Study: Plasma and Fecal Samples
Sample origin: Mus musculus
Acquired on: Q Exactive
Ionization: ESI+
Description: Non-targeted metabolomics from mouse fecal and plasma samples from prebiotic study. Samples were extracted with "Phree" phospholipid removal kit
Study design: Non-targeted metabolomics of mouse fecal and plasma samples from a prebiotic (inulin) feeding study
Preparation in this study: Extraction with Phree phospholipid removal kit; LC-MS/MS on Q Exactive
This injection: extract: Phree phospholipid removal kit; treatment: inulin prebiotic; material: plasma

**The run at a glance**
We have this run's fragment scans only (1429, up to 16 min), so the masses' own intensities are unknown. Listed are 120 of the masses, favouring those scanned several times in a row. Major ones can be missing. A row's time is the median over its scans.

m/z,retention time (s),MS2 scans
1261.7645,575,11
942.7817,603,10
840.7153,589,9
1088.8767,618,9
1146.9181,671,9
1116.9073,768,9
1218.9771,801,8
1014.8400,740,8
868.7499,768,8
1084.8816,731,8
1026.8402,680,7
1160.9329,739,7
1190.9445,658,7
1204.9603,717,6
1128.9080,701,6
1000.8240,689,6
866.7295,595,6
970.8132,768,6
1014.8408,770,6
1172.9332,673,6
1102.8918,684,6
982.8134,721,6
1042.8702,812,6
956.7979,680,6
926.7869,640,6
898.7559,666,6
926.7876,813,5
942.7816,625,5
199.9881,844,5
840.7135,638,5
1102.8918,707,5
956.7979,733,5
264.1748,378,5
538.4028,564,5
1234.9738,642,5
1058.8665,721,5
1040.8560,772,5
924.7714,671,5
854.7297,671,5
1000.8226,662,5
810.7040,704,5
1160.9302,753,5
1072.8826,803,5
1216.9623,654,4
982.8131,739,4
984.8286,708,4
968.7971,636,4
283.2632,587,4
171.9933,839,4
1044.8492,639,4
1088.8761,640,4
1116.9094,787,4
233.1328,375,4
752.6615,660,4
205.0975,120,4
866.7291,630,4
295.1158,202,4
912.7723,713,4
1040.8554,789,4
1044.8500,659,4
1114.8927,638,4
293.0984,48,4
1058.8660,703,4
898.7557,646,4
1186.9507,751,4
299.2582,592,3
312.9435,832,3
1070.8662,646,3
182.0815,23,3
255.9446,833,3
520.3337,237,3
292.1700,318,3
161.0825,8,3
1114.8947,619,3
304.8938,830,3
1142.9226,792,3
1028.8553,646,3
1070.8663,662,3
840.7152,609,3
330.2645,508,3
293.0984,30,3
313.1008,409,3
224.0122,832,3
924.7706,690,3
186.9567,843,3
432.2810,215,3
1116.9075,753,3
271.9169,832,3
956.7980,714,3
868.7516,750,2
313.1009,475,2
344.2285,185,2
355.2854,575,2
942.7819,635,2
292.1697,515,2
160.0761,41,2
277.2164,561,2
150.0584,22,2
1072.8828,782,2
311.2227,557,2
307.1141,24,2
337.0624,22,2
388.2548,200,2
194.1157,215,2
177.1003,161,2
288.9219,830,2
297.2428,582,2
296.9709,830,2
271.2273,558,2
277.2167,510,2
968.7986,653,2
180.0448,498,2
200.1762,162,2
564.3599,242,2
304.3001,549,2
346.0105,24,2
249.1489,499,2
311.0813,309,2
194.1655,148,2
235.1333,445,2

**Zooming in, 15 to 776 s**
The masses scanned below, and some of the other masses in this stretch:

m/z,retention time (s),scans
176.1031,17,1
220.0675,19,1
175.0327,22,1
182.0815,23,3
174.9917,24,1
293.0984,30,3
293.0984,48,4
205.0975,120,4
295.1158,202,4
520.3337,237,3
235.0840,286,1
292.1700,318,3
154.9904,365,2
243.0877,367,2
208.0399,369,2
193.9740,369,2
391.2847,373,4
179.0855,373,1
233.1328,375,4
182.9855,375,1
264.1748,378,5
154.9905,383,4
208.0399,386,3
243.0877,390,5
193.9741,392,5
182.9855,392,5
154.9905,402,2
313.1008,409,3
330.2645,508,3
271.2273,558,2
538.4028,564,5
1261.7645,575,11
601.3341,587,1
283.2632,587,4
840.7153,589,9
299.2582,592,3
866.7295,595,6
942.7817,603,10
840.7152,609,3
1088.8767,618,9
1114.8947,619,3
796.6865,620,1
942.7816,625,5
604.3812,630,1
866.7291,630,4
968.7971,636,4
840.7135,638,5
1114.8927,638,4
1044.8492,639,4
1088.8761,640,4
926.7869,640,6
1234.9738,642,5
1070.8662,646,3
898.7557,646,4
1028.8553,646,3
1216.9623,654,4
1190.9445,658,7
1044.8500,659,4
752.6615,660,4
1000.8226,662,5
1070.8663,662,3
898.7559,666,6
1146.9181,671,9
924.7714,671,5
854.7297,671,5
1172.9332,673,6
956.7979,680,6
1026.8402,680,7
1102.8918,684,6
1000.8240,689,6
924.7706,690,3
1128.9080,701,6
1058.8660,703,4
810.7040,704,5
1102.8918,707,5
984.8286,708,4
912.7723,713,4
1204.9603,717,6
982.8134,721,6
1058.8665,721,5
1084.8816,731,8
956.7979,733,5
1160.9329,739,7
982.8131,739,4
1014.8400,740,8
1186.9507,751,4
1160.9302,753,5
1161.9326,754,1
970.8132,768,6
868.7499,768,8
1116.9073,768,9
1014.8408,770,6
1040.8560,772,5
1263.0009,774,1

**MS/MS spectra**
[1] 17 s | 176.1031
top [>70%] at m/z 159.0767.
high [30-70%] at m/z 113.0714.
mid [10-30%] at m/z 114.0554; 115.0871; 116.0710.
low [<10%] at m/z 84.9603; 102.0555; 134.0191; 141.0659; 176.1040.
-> [M+H]+, C6H13N3O3, N=C(O)NCCCC(N)C(=O)O, Citrulline [level 2]. (Carboxylic acids and derivatives).
Assigned peaks:
113.0714: C5H9N2O+ (loss of CH5NO2)
114.0554: C5H8NO2+ (loss of CH6N2O)
115.0871: C5H11N2O+ (loss of CH3NO2)
116.0710: C5H10NO2+ from *CCCC(N)C(=O)O
141.0659: C6H9N2O2+ (loss of H2O + NH3)
159.0767: C6H11N2O3+ (loss of NH3)
176.1040: C6H14N3O3+ precursor

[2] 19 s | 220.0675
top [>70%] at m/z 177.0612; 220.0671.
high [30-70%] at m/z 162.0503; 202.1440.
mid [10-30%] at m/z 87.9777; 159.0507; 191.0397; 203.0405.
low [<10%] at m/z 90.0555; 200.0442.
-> Comes out with scan 1, and together they fit one molecule, C6H13N3O3, as [M+H]+ there and [M+2Na-H]+ here. Without that clue: Precursor loses NH3 to 203.0405, HNCO to 177.0612.

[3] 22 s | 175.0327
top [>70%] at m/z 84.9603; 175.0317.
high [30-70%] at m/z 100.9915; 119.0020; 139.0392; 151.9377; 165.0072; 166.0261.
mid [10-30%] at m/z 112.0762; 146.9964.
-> Unknown.

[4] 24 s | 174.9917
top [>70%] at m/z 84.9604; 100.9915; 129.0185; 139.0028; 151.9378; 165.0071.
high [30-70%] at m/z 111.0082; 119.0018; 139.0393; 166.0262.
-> Precursor loses C2H2O3 to 100.9915. By mass alone: 129.0185 C5H5O4+, 111.0082 C5H3O3+.

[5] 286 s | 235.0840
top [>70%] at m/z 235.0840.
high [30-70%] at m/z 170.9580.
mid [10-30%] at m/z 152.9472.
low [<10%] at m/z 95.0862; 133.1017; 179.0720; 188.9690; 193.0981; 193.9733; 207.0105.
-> Likely inorganic or metal-containing ion.

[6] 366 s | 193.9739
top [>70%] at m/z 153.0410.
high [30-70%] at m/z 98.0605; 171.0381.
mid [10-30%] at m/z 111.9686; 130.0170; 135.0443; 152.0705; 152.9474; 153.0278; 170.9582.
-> Unknown.

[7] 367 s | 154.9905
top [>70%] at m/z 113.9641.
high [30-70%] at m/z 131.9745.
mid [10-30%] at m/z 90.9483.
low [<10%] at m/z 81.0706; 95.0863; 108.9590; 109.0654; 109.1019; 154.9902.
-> Reads as iron adduct ion (FeC4H7N2O+).

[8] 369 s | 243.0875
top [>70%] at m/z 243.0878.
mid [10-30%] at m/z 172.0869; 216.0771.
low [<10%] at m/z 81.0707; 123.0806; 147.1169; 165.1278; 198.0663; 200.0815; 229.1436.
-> [M+H]+ of C12H10N4O2, probably lumichrome, Cc1cc2nc3[nH]c(=O)[nH]c(=O)c3nc2cc1C. Likely class: Pteridines and derivatives.
Assigned peaks:
172.0869: C10H10N3+ (loss of C2HNO2)
198.0663: C11H8N3O+ (loss of CH3NO)
200.0815: C11H10N3O+ (loss of HNCO)
216.0771: C11H10N3O2+ (loss of HCN)
243.0878: C12H11N4O2+ precursor
Ranked candidates for C12H10N4O2 [M+H]+:
lumichrome, Cc1cc2nc3[nH]c(=O)[nH]c(=O)c3nc2cc1C: 75%
not listed: 25%

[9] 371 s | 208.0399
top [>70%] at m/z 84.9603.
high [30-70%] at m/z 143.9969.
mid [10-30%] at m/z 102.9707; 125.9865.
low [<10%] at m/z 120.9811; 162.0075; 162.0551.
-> Reads as calcium adduct ion (CaC7H10N3O2+).

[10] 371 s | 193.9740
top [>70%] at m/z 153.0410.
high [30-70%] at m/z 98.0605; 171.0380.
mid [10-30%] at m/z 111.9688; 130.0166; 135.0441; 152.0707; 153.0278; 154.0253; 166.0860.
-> No confident match or formula.

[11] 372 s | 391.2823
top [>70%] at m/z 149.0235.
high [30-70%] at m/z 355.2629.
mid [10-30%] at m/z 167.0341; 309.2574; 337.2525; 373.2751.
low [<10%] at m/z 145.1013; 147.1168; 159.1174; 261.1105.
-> Ion formula probably C22H40NaO4+.

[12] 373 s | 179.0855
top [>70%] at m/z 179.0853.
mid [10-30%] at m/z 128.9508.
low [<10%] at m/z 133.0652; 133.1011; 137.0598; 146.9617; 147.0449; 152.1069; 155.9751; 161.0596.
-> Unknown.

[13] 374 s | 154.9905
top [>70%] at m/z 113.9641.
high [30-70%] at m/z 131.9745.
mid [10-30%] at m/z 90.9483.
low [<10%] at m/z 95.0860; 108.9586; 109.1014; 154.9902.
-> Reads as iron adduct ion (FeC4H7N2O+).

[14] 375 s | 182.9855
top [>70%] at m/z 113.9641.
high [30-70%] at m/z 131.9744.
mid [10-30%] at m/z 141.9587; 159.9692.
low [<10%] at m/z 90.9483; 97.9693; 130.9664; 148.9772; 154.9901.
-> Likely inorganic or metal-containing ion.

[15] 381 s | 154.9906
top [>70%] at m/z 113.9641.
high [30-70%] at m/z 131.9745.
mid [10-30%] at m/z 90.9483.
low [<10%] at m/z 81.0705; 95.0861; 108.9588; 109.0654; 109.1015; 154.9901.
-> Reads as iron adduct ion (FeC4H7N2O+).

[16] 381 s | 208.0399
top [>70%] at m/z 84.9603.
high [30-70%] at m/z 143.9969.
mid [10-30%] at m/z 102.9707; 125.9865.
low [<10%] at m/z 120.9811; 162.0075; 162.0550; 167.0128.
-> Reads as calcium adduct ion (CaC7H10N3O2+).

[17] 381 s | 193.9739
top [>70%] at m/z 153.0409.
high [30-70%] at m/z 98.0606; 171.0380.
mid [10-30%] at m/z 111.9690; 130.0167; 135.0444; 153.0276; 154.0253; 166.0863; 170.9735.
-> Not annotated.

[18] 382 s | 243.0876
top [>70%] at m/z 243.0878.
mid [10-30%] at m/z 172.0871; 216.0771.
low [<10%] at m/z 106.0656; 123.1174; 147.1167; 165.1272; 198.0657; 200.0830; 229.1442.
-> [M+H]+ of C12H10N4O2, probably lumichrome, Cc1cc2nc3[nH]c(=O)[nH]c(=O)c3nc2cc1C. Likely class: Pteridines and derivatives.
Assigned peaks:
106.0656: C7H8N+
172.0871: C10H10N3+ (loss of C2HNO2)
198.0657: C11H8N3O+ (loss of CH3NO)
200.0830: C11H10N3O+ (loss of HNCO)
216.0771: C11H10N3O2+ (loss of HCN)
243.0878: C12H11N4O2+ precursor
Ranked candidates for C12H10N4O2 [M+H]+:
lumichrome, Cc1cc2nc3[nH]c(=O)[nH]c(=O)c3nc2cc1C: 75%
not listed: 25%

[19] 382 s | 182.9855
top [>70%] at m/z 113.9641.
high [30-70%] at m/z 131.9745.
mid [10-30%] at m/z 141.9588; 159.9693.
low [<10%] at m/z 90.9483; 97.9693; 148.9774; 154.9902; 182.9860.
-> Likely inorganic or metal-containing ion.

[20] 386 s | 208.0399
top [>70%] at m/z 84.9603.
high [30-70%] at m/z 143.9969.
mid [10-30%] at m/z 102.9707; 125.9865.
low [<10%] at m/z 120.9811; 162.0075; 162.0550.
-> Reads as calcium adduct ion (CaC7H10N3O2+).

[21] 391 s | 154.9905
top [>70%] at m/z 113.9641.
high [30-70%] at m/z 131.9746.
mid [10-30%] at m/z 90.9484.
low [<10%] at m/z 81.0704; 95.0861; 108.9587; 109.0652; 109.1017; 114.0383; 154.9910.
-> Reads as iron adduct ion (FeC4H7N2O+).

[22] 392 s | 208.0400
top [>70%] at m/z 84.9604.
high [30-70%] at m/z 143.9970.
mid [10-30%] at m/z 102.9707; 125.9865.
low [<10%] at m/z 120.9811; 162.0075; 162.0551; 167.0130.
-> Reads as calcium adduct ion (CaC7H10N3O2+).

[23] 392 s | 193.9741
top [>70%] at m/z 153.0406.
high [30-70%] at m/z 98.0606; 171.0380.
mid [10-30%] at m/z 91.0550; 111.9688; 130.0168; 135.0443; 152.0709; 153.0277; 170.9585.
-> No confident match or formula.

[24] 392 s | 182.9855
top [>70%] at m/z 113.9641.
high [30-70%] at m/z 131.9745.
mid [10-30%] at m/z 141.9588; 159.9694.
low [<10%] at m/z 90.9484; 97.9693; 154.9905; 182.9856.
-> Likely inorganic or metal-containing ion.

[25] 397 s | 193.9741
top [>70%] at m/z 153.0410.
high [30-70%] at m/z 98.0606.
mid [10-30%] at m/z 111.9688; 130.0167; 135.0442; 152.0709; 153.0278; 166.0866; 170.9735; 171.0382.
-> No confident match or formula.

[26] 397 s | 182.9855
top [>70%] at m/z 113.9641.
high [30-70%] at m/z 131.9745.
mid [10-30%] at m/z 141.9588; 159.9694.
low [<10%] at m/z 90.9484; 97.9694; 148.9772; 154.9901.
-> Likely inorganic or metal-containing ion.

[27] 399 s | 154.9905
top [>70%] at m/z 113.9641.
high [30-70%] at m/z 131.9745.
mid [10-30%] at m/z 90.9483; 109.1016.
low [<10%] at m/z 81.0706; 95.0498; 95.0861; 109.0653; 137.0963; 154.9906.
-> Reads as iron adduct ion (FeC4H7N2O+).

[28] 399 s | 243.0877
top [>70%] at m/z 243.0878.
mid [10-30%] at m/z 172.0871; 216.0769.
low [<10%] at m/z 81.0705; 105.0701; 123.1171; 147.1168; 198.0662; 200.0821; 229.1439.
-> [M+H]+ of C12H10N4O2, probably lumichrome, Cc1cc2nc3[nH]c(=O)[nH]c(=O)c3nc2cc1C. Likely class: Pteridines and derivatives.
Assigned peaks:
105.0701: C8H9+
172.0871: C10H10N3+ (loss of C2HNO2)
198.0662: C11H8N3O+ (loss of CH3NO)
200.0821: C11H10N3O+ (loss of HNCO)
216.0769: C11H10N3O2+ (loss of HCN)
243.0878: C12H11N4O2+ precursor
Ranked candidates for C12H10N4O2 [M+H]+:
lumichrome, Cc1cc2nc3[nH]c(=O)[nH]c(=O)c3nc2cc1C: 75%
not listed: 25%

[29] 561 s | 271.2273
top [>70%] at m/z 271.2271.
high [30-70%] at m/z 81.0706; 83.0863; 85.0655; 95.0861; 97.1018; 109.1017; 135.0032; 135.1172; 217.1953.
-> Ion C16H31O3+, likely [M+H]+ of C16H30O3; structure open.
Assigned peaks:
81.0706: C6H9+
83.0863: C6H11+
85.0655: C5H9O+
95.0861: C7H11+
97.1018: C7H13+
109.1017: C8H13+
135.1172: C10H15+
217.1953: C16H25+ (loss of 3 H2O)
271.2271: C16H31O3+ precursor

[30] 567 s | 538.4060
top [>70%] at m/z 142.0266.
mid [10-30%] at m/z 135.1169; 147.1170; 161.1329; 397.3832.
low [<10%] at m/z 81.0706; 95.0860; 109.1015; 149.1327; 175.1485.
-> [M+H]+ of C31H56NO4P, probably CCC(CCC(C)C1CCC2C3CC=C4CC(OP(=O)(O)OCCN)CCC4(C)C3CCC12C)C(C)C. Likely class: Steroids and steroid derivatives.
Assigned peaks:
81.0706: C6H9+
95.0860: C7H11+
109.1015: C8H13+
135.1169: C10H15+
142.0266: C2H9NO4P+
147.1170: C11H15+
149.1327: C11H17+
161.1329: C12H17+
175.1485: C13H19+
397.3832: C29H49+
Ranked candidates for C31H56NO4P [M+H]+:
CCC(CCC(C)C1CCC2C3CC=C4CC(OP(=O)(O)OCCN)CCC4(C)C3CCC12C)C(C)C: 76%
not listed: 24%

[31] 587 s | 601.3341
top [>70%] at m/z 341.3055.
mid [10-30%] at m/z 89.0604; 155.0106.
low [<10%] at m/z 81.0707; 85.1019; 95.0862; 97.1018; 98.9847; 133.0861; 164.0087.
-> Likely the lipid LPI 18:0 (C27H53O12P, [M+H]+).
Assigned peaks:
81.0707: C6H9+
85.1019: C6H13+
89.0604: C4H9O2+
95.0862: C7H11+
98.9847: H4O4P+
133.0861: C6H13O3+
155.0106: C3H8O5P+
341.3055: C21H41O3+

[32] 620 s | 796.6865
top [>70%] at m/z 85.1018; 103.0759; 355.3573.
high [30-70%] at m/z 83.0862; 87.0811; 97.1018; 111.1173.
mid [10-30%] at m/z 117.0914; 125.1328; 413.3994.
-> Ion C44H94NO10+, likely [M+NH4]+ of C44H90O10; structure open. Likely class: Organooxygen compounds.
Assigned peaks:
83.0862: C6H11+
85.1018: C6H13+
87.0811: C5H11O+
97.1018: C7H13+
103.0759: C5H11O2+
111.1173: C8H15+
117.0914: C6H13O2+
125.1328: C9H17+
355.3573: C23H47O2+
413.3994: C26H53O3+
Ranked candidates for C44H90O10 [M+NH4]+:
CCCCCCCCCCCCCCCCCCOCCOCC(C)OCC(C)OCC(C)OCC(C)OCC(C)OCC(C)OCC(C)OCC(C)O (in silico): 11%
not listed: 89%

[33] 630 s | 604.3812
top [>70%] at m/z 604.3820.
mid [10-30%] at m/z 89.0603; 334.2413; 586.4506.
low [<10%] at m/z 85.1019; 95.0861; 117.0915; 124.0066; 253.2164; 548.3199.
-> Precursor loses C4H8 to 548.3199. By mass alone: 117.0915 C6H13O2+, 95.0861 C7H11+, 89.0603 C4H9O2+, 85.1019 C6H13+.

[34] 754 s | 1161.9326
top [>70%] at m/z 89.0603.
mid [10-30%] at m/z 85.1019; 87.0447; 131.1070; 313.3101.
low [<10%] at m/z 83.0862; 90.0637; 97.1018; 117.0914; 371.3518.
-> By mass alone: 131.1070 C7H15O2+, 117.0914 C6H13O2+, 97.1018 C7H13+, 89.0603 C4H9O2+, 87.0447 C4H7O2+, 85.1019 C6H13+, 83.0862 C6H11+.

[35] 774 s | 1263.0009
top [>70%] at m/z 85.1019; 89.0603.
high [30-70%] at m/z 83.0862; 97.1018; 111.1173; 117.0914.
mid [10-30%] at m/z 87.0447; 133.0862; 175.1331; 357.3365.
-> By mass alone: 133.0862 C6H13O3+, 117.0914 C6H13O2+, 111.1173 C8H15+, 97.1018 C7H13+, 89.0603 C4H9O2+, 87.0447 C4H7O2+, 85.1019 C6H13+, 83.0862 C6H11+.

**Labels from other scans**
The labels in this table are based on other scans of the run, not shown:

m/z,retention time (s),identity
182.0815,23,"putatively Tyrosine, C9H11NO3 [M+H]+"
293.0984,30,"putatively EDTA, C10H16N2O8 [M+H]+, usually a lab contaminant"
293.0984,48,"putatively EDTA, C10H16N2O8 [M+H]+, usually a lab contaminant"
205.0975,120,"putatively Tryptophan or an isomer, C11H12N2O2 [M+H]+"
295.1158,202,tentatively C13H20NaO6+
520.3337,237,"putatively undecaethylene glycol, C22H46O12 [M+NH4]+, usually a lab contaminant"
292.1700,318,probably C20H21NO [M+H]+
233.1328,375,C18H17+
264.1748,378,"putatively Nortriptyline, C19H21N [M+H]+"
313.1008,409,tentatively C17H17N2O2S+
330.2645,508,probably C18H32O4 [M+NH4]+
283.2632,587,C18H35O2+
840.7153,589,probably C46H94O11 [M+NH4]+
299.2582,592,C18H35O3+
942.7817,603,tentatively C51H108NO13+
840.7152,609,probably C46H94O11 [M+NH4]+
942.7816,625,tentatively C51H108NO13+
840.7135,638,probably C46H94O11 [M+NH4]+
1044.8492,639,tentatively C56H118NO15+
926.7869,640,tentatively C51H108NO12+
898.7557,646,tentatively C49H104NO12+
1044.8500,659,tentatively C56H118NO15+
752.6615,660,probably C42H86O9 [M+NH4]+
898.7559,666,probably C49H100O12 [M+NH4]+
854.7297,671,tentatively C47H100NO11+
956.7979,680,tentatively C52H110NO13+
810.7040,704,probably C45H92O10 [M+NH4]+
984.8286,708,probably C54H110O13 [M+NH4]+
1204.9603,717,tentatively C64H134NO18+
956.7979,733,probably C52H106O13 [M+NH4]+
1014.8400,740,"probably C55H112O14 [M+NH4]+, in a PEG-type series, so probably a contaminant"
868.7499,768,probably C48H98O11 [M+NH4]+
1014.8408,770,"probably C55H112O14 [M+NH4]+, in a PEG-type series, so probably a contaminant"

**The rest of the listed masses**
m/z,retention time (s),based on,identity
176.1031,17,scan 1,"putatively Citrulline, C6H13N3O3 [M+H]+"
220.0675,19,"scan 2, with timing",probably [M+2Na-H]+ of the molecule that gives 176.1031 (putatively Citrulline)
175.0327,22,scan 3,not assigned
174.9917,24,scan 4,not assigned
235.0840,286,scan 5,probably an inorganic or metal-containing ion
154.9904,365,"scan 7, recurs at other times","probably an iron adduct ion (perhaps background, or a peak's tail)"
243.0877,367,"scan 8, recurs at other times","likely lumichrome, C12H10N4O2 [M+H]+ (perhaps background, or a peak's tail)"
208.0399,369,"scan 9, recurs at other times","probably a calcium adduct ion (perhaps background, or a peak's tail)"
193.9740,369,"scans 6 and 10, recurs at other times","not assigned (perhaps background, or a peak's tail)"
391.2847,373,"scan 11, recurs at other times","tentatively C22H40NaO4+ (perhaps background, or a peak's tail)"
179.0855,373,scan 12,not assigned
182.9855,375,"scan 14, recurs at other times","probably an inorganic or metal-containing ion (perhaps background, or a peak's tail)"
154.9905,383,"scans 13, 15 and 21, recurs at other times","probably an iron adduct ion (perhaps background, or a peak's tail)"
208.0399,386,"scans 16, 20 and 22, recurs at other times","probably a calcium adduct ion (perhaps background, or a peak's tail)"
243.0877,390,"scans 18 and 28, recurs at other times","likely lumichrome, C12H10N4O2 [M+H]+ (perhaps background, or a peak's tail)"
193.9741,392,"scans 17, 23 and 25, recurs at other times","not assigned (perhaps background, or a peak's tail)"
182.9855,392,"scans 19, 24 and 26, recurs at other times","probably an inorganic or metal-containing ion (perhaps background, or a peak's tail)"
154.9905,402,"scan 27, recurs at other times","probably an iron adduct ion (perhaps background, or a peak's tail)"
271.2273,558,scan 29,probably C16H30O3 [M+H]+
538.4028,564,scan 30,"likely CCC(CCC(C)C1CCC2C3CC=C4CC(OP(=O)(O)OCCN)CCC4(C)C3CCC12C)C(C)C, C31H56NO4P [M+H]+"
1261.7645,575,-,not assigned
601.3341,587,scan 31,"likely LPI 18:0, C27H53O12P [M+H]+"
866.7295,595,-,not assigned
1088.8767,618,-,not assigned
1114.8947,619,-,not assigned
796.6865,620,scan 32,probably C44H90O10 [M+NH4]+
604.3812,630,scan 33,not assigned
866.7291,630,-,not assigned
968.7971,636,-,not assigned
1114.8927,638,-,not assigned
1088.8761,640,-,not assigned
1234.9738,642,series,"likely a PEG-type polymer or detergent, in a series 44.026 Da apart in neutral mass"
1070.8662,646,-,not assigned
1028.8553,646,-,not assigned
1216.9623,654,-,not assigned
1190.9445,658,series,"likely a PEG-type polymer or detergent, in a series 44.026 Da apart in neutral mass"
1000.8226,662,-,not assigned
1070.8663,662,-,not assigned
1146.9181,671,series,"likely a PEG-type polymer or detergent, in a series 44.026 Da apart in neutral mass"
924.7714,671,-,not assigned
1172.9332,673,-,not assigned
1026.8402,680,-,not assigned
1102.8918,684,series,"likely a PEG-type polymer or detergent, in a series 44.026 Da apart in neutral mass"
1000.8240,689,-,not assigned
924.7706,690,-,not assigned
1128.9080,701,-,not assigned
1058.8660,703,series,"likely a PEG-type polymer or detergent, in a series 44.026 Da apart in neutral mass"
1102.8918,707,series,"likely a PEG-type polymer or detergent, in a series 44.026 Da apart in neutral mass"
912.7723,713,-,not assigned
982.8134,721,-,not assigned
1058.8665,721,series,"likely a PEG-type polymer or detergent, in a series 44.026 Da apart in neutral mass"
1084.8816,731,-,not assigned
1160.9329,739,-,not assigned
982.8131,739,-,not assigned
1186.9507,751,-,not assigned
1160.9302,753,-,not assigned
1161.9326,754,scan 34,not assigned
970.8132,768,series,"likely a PEG-type polymer or detergent, in a series 44.026 Da apart in neutral mass"
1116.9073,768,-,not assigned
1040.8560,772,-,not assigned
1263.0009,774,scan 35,not assigned

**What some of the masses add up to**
- At 17 s, 2 masses probably come from one molecule, putatively Citrulline (C6H13N3O3): 176.1031 [M+H]+ and 220.0675 [M+2Na-H]+.